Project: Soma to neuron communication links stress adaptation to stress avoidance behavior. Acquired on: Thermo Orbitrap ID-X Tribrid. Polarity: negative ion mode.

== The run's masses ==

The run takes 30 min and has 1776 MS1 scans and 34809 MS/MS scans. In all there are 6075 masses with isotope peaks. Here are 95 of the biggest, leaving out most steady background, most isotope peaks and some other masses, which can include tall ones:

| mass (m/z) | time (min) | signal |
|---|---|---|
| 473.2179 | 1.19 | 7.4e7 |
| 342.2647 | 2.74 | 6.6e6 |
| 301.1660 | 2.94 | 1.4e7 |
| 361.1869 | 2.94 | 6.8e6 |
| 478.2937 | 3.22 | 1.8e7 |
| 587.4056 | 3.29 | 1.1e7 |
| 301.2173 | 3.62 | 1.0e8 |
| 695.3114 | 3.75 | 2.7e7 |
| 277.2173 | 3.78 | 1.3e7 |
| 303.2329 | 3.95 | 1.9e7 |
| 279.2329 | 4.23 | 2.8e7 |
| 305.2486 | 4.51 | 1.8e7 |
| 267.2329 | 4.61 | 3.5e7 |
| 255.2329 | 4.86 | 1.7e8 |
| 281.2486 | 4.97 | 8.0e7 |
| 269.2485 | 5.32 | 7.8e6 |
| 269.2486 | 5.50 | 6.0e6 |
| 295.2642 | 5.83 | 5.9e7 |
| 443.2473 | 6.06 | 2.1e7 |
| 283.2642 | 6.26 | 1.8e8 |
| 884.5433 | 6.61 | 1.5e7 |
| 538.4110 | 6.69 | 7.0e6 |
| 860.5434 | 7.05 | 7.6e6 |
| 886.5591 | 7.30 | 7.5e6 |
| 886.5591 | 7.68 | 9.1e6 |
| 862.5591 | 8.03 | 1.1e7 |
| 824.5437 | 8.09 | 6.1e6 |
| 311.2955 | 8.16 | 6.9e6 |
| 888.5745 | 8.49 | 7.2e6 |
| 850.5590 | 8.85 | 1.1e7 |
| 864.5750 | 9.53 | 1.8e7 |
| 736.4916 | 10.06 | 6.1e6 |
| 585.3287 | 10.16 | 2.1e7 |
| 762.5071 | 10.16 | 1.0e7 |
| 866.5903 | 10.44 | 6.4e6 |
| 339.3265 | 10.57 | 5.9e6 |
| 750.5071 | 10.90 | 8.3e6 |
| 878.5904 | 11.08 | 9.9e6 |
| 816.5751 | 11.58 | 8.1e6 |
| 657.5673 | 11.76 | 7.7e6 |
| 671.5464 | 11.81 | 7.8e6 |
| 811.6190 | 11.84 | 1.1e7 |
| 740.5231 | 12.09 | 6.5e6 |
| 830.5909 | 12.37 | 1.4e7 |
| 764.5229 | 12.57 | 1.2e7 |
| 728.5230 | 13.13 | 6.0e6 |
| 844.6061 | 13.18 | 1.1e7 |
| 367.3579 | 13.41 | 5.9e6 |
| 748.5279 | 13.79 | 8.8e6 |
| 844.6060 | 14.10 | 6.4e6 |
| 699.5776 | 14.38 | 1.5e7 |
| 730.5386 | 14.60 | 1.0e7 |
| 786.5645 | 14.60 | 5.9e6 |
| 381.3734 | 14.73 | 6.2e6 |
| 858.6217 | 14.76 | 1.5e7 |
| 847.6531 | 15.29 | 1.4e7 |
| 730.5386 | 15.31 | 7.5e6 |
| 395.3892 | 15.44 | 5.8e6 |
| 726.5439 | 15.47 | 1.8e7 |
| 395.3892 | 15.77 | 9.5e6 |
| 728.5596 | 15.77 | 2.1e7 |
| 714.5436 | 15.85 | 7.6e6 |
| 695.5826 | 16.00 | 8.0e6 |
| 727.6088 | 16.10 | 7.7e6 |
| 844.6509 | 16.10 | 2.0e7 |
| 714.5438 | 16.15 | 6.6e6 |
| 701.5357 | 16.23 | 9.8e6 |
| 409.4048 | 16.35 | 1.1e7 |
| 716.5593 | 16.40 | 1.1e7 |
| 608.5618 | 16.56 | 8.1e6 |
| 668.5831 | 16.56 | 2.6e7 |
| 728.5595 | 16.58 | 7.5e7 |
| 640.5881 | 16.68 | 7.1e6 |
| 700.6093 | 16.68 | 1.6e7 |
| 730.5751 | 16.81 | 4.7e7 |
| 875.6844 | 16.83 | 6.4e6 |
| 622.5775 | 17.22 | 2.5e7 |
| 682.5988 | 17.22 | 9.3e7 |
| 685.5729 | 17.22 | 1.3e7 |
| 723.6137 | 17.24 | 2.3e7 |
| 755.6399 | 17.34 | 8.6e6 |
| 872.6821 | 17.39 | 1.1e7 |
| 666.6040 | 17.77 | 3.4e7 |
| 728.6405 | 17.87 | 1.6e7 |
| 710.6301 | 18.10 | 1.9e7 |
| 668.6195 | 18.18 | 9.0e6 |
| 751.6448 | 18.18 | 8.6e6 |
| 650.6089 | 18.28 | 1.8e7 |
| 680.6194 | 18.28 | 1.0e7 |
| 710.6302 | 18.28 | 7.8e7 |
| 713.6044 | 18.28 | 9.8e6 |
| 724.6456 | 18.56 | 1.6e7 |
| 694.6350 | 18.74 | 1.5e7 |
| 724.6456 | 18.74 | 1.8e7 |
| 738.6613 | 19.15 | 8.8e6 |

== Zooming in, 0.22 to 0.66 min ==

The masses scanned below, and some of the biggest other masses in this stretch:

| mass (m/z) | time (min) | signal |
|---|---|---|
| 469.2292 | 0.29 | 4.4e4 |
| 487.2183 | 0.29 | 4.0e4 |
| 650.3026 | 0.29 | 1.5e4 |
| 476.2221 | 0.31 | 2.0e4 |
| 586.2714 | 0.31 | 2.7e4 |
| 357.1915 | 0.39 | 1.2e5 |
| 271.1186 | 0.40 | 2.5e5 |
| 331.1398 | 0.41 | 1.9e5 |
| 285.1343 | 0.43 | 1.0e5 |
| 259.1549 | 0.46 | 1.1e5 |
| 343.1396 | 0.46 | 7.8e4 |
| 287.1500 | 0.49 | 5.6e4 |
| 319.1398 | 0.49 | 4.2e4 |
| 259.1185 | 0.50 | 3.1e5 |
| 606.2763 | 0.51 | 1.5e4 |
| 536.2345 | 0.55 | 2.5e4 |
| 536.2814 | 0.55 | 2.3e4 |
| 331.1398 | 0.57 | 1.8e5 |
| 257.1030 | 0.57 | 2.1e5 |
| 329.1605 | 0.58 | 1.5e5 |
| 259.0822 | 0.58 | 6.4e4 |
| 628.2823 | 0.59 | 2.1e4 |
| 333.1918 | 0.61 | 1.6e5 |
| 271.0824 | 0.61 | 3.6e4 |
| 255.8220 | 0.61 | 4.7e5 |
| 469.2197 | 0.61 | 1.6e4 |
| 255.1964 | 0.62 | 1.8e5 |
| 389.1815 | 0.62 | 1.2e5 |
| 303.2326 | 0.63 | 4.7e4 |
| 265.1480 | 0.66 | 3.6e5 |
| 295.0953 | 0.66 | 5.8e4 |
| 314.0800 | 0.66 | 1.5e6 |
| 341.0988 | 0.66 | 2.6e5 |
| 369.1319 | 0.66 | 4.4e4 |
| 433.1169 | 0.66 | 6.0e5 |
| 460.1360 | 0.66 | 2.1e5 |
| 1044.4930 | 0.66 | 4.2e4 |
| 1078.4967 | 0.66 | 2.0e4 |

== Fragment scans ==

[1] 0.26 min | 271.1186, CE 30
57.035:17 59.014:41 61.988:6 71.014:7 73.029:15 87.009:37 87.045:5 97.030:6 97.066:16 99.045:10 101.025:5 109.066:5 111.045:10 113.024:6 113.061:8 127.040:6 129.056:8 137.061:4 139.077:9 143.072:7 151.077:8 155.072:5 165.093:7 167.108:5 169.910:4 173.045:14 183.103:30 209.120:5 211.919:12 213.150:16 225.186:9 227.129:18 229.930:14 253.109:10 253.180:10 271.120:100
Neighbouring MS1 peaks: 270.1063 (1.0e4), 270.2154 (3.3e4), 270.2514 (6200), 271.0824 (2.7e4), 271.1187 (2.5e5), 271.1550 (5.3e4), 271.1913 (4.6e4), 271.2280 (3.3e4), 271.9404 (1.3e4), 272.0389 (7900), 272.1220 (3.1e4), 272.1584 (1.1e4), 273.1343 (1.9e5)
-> Tentative composition C13H19O6-.
Peaks: 271.120: precursor | 253.109: C13H17O5- | 227.129: C12H19O4- | 183.103: C10H15O3- | 173.045: C7H9O5- | 167.108: C10H15O2- | 165.093: C10H13O2- | 155.072: C8H11O3- | 151.077: C9H11O2- | 143.072: C7H11O3- | 139.077: C8H11O2- | 137.061: C8H9O2- | 129.056: C6H9O3- | 127.040: C6H7O3- | 113.061: C6H9O2- | 113.024: C5H5O3- | 111.045: C6H7O2- | 109.066: C7H9O- | 101.025: C4H5O3- | 99.045: C5H7O2- | 97.066: C6H9O- | 97.030: C5H5O2- | 87.045: C4H7O2- | 87.009: C3H3O3- | 73.029: C3H5O2- | 71.014: C3H3O2- | 59.014: C2H3O2- | 57.035: C3H5O-

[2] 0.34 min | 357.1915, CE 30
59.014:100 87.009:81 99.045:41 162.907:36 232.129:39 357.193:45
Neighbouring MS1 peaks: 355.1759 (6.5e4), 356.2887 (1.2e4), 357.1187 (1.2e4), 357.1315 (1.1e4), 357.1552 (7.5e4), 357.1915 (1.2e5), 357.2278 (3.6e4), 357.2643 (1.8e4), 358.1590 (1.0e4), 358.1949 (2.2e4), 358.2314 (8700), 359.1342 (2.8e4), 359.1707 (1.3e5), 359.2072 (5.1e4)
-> Ion formula C18H29O7-; adduct and structure open.
Peaks: 357.193: precursor | 99.045: C5H7O2- | 87.009: C3H3O3- | 59.014: C2H3O2-

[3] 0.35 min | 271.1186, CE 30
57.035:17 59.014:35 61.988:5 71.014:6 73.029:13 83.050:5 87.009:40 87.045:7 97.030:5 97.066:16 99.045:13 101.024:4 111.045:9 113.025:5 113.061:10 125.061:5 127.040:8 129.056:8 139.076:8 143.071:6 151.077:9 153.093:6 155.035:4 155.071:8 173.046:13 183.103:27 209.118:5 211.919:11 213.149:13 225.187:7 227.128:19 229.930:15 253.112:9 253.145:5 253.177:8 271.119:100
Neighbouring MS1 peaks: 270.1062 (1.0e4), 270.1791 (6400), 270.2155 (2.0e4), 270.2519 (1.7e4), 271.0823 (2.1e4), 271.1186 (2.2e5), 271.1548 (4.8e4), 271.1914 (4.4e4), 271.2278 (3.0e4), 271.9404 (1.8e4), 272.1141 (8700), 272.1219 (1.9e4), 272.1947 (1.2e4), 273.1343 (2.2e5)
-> Ion formula C13H19O6-; adduct and structure open.
Peaks: 271.119: precursor | 227.128: C12H19O4- | 209.118: C12H17O3- | 183.103: C10H15O3- | 173.046: C7H9O5- | 155.071: C8H11O3- | 155.035: C7H7O4- | 153.093: C9H13O2- | 151.077: C9H11O2- | 143.071: C7H11O3- | 139.076: C8H11O2- | 129.056: C6H9O3- | 127.040: C6H7O3- | 125.061: C7H9O2- | 113.061: C6H9O2- | 113.025: C5H5O3- | 111.045: C6H7O2- | 101.024: C4H5O3- | 99.045: C5H7O2- | 97.066: C6H9O- | 97.030: C5H5O2- | 87.045: C4H7O2- | 87.009: C3H3O3- | 83.050: C5H7O- | 73.029: C3H5O2- | 71.014: C3H3O2- | 59.014: C2H3O2- | 57.035: C3H5O-

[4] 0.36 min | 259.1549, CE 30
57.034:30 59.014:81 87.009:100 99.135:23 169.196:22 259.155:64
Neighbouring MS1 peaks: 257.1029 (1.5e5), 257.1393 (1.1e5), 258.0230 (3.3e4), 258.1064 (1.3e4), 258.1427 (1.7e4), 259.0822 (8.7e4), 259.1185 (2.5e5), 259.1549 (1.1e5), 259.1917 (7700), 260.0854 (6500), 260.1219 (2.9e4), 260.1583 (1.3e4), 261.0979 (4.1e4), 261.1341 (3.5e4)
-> Ion formula C13H23O5-; adduct and structure open.
Peaks: 259.155: precursor | 87.009: C3H3O3- | 59.014: C2H3O2- | 57.034: C3H5O-

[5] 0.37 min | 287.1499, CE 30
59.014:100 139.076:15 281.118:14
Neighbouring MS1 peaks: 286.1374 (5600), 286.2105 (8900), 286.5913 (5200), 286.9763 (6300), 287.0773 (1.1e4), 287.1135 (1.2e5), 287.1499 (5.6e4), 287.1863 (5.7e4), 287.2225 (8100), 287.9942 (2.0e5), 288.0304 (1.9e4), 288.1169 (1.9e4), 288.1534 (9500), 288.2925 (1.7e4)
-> Ion formula C14H23O6-; adduct and structure open.
Peaks: 139.076: C8H11O2- | 59.014: C2H3O2-

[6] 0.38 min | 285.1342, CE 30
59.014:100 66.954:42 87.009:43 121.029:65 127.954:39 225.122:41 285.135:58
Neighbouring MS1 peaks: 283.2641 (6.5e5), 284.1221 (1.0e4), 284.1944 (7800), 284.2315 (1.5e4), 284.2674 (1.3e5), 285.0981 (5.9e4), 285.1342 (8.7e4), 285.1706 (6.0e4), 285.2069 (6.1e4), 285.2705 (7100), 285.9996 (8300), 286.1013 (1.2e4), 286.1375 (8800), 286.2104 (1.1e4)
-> Ion formula C14H21O6-; adduct and structure open.
Peaks: 285.135: precursor | 121.029: C7H5O2- | 87.009: C3H3O3- | 59.014: C2H3O2-

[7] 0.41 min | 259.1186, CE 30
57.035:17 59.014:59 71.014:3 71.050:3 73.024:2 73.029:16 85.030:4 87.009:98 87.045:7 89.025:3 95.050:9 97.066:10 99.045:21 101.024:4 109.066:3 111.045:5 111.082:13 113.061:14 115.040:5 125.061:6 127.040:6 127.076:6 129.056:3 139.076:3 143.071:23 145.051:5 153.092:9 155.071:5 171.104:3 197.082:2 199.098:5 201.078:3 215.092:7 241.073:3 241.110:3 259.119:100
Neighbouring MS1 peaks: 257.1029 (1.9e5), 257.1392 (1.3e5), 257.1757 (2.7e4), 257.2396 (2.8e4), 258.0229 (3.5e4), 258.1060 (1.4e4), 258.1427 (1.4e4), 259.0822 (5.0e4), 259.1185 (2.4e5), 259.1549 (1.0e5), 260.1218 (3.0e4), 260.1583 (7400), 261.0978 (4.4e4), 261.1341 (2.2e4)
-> Ion formula C12H19O6-; adduct and structure open.
Peaks: 259.119: precursor | 215.092: C10H15O5- | 199.098: C10H15O4- | 155.071: C8H11O3- | 153.092: C9H13O2- | 145.051: C6H9O4- | 143.071: C7H11O3- | 127.076: C7H11O2- | 127.040: C6H7O3- | 125.061: C7H9O2- | 115.040: C5H7O3- | 113.061: C6H9O2- | 111.082: C7H11O- | 111.045: C6H7O2- | 101.024: C4H5O3- | 99.045: C5H7O2- | 97.066: C6H9O- | 95.050: C6H7O- | 87.045: C4H7O2- | 87.009: C3H3O3- | 85.030: C4H5O2- | 73.029: C3H5O2- | 59.014: C2H3O2- | 57.035: C3H5O-

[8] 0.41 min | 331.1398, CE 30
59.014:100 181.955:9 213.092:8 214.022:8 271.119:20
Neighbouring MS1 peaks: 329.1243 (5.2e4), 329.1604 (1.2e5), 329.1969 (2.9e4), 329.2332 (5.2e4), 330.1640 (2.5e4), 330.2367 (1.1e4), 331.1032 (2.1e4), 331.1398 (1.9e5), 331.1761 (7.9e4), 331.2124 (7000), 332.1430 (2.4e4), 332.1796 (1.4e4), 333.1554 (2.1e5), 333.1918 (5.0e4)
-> Ion formula C15H23O8-; adduct and structure open.
Peaks: 271.119: C13H19O6- | 213.092: C14H13O2- | 59.014: C2H3O2-

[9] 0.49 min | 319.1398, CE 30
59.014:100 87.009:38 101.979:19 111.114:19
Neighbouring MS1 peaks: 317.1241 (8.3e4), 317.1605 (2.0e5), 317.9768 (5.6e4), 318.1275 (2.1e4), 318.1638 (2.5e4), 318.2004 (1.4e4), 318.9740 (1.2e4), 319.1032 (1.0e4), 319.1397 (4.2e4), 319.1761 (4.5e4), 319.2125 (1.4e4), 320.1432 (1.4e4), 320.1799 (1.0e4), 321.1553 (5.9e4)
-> Tentative composition C14H23O8-. The spectrum may be mixed.
Peaks: 87.009: C3H3O3- | 59.014: C2H3O2-

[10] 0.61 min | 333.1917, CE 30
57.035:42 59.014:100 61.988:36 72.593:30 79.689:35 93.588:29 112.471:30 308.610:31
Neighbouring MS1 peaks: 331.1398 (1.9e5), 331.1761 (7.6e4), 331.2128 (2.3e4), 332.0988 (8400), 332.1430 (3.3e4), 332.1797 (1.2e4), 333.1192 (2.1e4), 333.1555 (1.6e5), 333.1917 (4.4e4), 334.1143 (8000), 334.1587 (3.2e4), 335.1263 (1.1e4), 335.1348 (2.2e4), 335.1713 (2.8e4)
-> Ion formula C16H29O7-; adduct and structure open. Much of the strong signal is not assigned to this ion. The spectrum may be mixed.

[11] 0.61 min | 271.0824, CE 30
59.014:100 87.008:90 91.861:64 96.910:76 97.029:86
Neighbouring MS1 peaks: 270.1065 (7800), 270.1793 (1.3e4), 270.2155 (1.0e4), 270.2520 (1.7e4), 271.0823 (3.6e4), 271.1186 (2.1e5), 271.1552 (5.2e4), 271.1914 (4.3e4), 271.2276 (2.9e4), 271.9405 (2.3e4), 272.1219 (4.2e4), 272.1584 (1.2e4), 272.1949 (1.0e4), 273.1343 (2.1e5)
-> Tentative composition C12H15O7-. The spectrum may be mixed.
Peaks: 97.029: C5H5O2- | 87.008: C3H3O3- | 59.014: C2H3O2-

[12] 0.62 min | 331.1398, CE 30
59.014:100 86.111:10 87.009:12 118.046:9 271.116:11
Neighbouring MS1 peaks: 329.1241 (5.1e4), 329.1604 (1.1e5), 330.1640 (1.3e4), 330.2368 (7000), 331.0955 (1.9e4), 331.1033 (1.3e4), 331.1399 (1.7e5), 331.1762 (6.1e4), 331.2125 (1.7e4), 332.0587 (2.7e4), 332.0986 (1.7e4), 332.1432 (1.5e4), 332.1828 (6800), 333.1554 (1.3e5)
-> Ion formula C15H23O8-; adduct and structure open.
Peaks: 87.009: C3H3O3- | 59.014: C2H3O2-

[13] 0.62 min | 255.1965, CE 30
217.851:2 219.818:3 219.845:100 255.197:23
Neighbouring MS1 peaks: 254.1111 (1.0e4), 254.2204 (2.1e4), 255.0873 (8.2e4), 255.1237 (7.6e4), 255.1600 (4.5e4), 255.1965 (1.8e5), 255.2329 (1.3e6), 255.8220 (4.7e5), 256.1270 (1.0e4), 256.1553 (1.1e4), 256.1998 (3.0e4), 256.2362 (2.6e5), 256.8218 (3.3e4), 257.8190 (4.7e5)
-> Tentative composition C15H27O3-. This scan alone may not settle the call. The spectrum may be mixed.

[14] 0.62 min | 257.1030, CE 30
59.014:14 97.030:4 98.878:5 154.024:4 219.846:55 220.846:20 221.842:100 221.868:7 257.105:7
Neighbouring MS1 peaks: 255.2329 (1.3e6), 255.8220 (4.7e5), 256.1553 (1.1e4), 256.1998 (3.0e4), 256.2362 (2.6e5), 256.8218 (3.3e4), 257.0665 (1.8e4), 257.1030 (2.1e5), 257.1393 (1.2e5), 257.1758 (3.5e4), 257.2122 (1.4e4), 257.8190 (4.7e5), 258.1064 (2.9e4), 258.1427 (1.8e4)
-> Ion formula C12H17O6-; adduct and structure open. This scan alone may not settle the call. Much of the strong signal is not assigned to this ion. The spectrum may be mixed.

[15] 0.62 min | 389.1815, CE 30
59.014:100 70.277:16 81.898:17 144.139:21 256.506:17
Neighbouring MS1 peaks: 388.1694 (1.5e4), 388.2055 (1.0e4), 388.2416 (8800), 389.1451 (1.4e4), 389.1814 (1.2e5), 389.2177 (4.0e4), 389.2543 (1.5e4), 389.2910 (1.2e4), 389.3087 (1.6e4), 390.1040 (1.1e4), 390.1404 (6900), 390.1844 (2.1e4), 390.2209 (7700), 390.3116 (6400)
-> Tentative composition C18H29O9-.
Peaks: 59.014: C2H3O2-

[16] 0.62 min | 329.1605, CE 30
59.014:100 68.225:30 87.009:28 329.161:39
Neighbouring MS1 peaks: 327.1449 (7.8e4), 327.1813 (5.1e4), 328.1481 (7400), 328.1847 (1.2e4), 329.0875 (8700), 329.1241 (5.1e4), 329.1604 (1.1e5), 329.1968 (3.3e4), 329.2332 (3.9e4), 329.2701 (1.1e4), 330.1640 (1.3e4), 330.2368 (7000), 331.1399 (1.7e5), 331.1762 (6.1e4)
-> Tentative composition C16H25O7-. The spectrum may be mixed.
Peaks: 329.161: precursor | 87.009: C3H3O3- | 59.014: C2H3O2-

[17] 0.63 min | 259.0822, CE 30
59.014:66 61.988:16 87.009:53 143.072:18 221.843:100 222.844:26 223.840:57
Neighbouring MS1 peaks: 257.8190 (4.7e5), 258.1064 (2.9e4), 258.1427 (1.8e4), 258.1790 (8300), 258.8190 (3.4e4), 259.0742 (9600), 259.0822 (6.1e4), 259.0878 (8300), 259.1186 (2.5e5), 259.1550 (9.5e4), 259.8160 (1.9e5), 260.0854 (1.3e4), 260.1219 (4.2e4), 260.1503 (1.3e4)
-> Ion formula C11H15O7-; adduct and structure open. This scan alone may not settle the call. The spectrum may be mixed.

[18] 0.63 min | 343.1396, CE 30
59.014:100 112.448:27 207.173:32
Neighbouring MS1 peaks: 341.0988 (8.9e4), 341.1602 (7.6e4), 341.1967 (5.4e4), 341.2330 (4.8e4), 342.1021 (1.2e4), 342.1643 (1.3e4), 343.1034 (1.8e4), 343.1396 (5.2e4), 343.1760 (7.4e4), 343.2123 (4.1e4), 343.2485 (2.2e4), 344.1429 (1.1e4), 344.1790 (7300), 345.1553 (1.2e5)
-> Ion formula C16H23O8-; adduct and structure open. This scan alone may not settle the call. The spectrum may be mixed.
Peaks: 59.014: C2H3O2-

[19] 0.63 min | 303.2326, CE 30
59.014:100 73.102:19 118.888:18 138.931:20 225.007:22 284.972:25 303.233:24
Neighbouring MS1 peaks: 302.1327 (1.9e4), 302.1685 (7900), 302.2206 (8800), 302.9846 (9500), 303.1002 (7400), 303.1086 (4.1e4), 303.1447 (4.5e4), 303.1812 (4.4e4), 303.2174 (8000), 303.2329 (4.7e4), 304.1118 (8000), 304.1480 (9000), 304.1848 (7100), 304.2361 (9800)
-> Ion formula C20H31O2-; adduct and structure open.
Peaks: 303.233: precursor | 73.102: C5H13- | 59.014: C2H3O2-

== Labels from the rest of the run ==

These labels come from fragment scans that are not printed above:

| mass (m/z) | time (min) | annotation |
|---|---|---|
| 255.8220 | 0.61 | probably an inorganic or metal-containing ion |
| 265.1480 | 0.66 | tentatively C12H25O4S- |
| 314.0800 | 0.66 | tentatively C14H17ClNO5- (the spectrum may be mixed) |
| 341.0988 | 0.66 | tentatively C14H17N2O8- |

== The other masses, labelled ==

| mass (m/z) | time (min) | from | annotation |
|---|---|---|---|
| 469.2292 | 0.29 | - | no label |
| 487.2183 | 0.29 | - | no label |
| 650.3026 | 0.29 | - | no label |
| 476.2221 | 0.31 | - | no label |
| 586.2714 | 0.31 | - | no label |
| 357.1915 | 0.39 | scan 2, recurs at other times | C18H29O7- (perhaps background, or a peak's tail) |
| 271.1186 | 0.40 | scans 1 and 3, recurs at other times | tentatively C13H19O6- (perhaps background, or a peak's tail) |
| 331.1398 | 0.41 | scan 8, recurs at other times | C15H23O8- (perhaps background, or a peak's tail) |
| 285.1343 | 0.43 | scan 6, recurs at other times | C14H21O6- (perhaps background, or a peak's tail) |
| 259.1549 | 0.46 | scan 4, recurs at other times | C13H23O5- (perhaps background, or a peak's tail) |
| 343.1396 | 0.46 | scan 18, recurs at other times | probably C16H23O8- (the spectrum may be mixed) (perhaps background, or a peak's tail) |
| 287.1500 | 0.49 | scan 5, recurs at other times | C14H23O6- (perhaps background, or a peak's tail) |
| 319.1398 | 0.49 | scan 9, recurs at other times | tentatively C14H23O8- (the spectrum may be mixed) (perhaps background, or a peak's tail) |
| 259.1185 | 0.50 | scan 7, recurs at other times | C12H19O6- (perhaps background, or a peak's tail) |
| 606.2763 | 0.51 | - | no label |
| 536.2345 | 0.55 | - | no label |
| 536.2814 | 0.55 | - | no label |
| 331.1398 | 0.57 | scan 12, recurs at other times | C15H23O8- (perhaps background, or a peak's tail) |
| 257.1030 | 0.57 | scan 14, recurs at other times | probably C12H17O6- (the spectrum may be mixed) (perhaps background, or a peak's tail) |
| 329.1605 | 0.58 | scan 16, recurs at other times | tentatively C16H25O7- (the spectrum may be mixed) (perhaps background, or a peak's tail) |
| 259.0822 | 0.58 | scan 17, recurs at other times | probably C11H15O7- (the spectrum may be mixed) (perhaps background, or a peak's tail) |
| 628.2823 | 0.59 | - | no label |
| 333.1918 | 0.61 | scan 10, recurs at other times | probably C16H29O7- (the spectrum may be mixed) (perhaps background, or a peak's tail) |
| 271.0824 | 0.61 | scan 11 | tentatively C12H15O7- (the spectrum may be mixed) |
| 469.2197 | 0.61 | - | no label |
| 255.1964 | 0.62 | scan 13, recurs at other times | tentatively C15H27O3- (the spectrum may be mixed) (perhaps background, or a peak's tail) |
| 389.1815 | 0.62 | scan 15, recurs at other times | tentatively C18H29O9- (perhaps background, or a peak's tail) |
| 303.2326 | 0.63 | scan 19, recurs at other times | C20H31O2- (perhaps background, or a peak's tail) |
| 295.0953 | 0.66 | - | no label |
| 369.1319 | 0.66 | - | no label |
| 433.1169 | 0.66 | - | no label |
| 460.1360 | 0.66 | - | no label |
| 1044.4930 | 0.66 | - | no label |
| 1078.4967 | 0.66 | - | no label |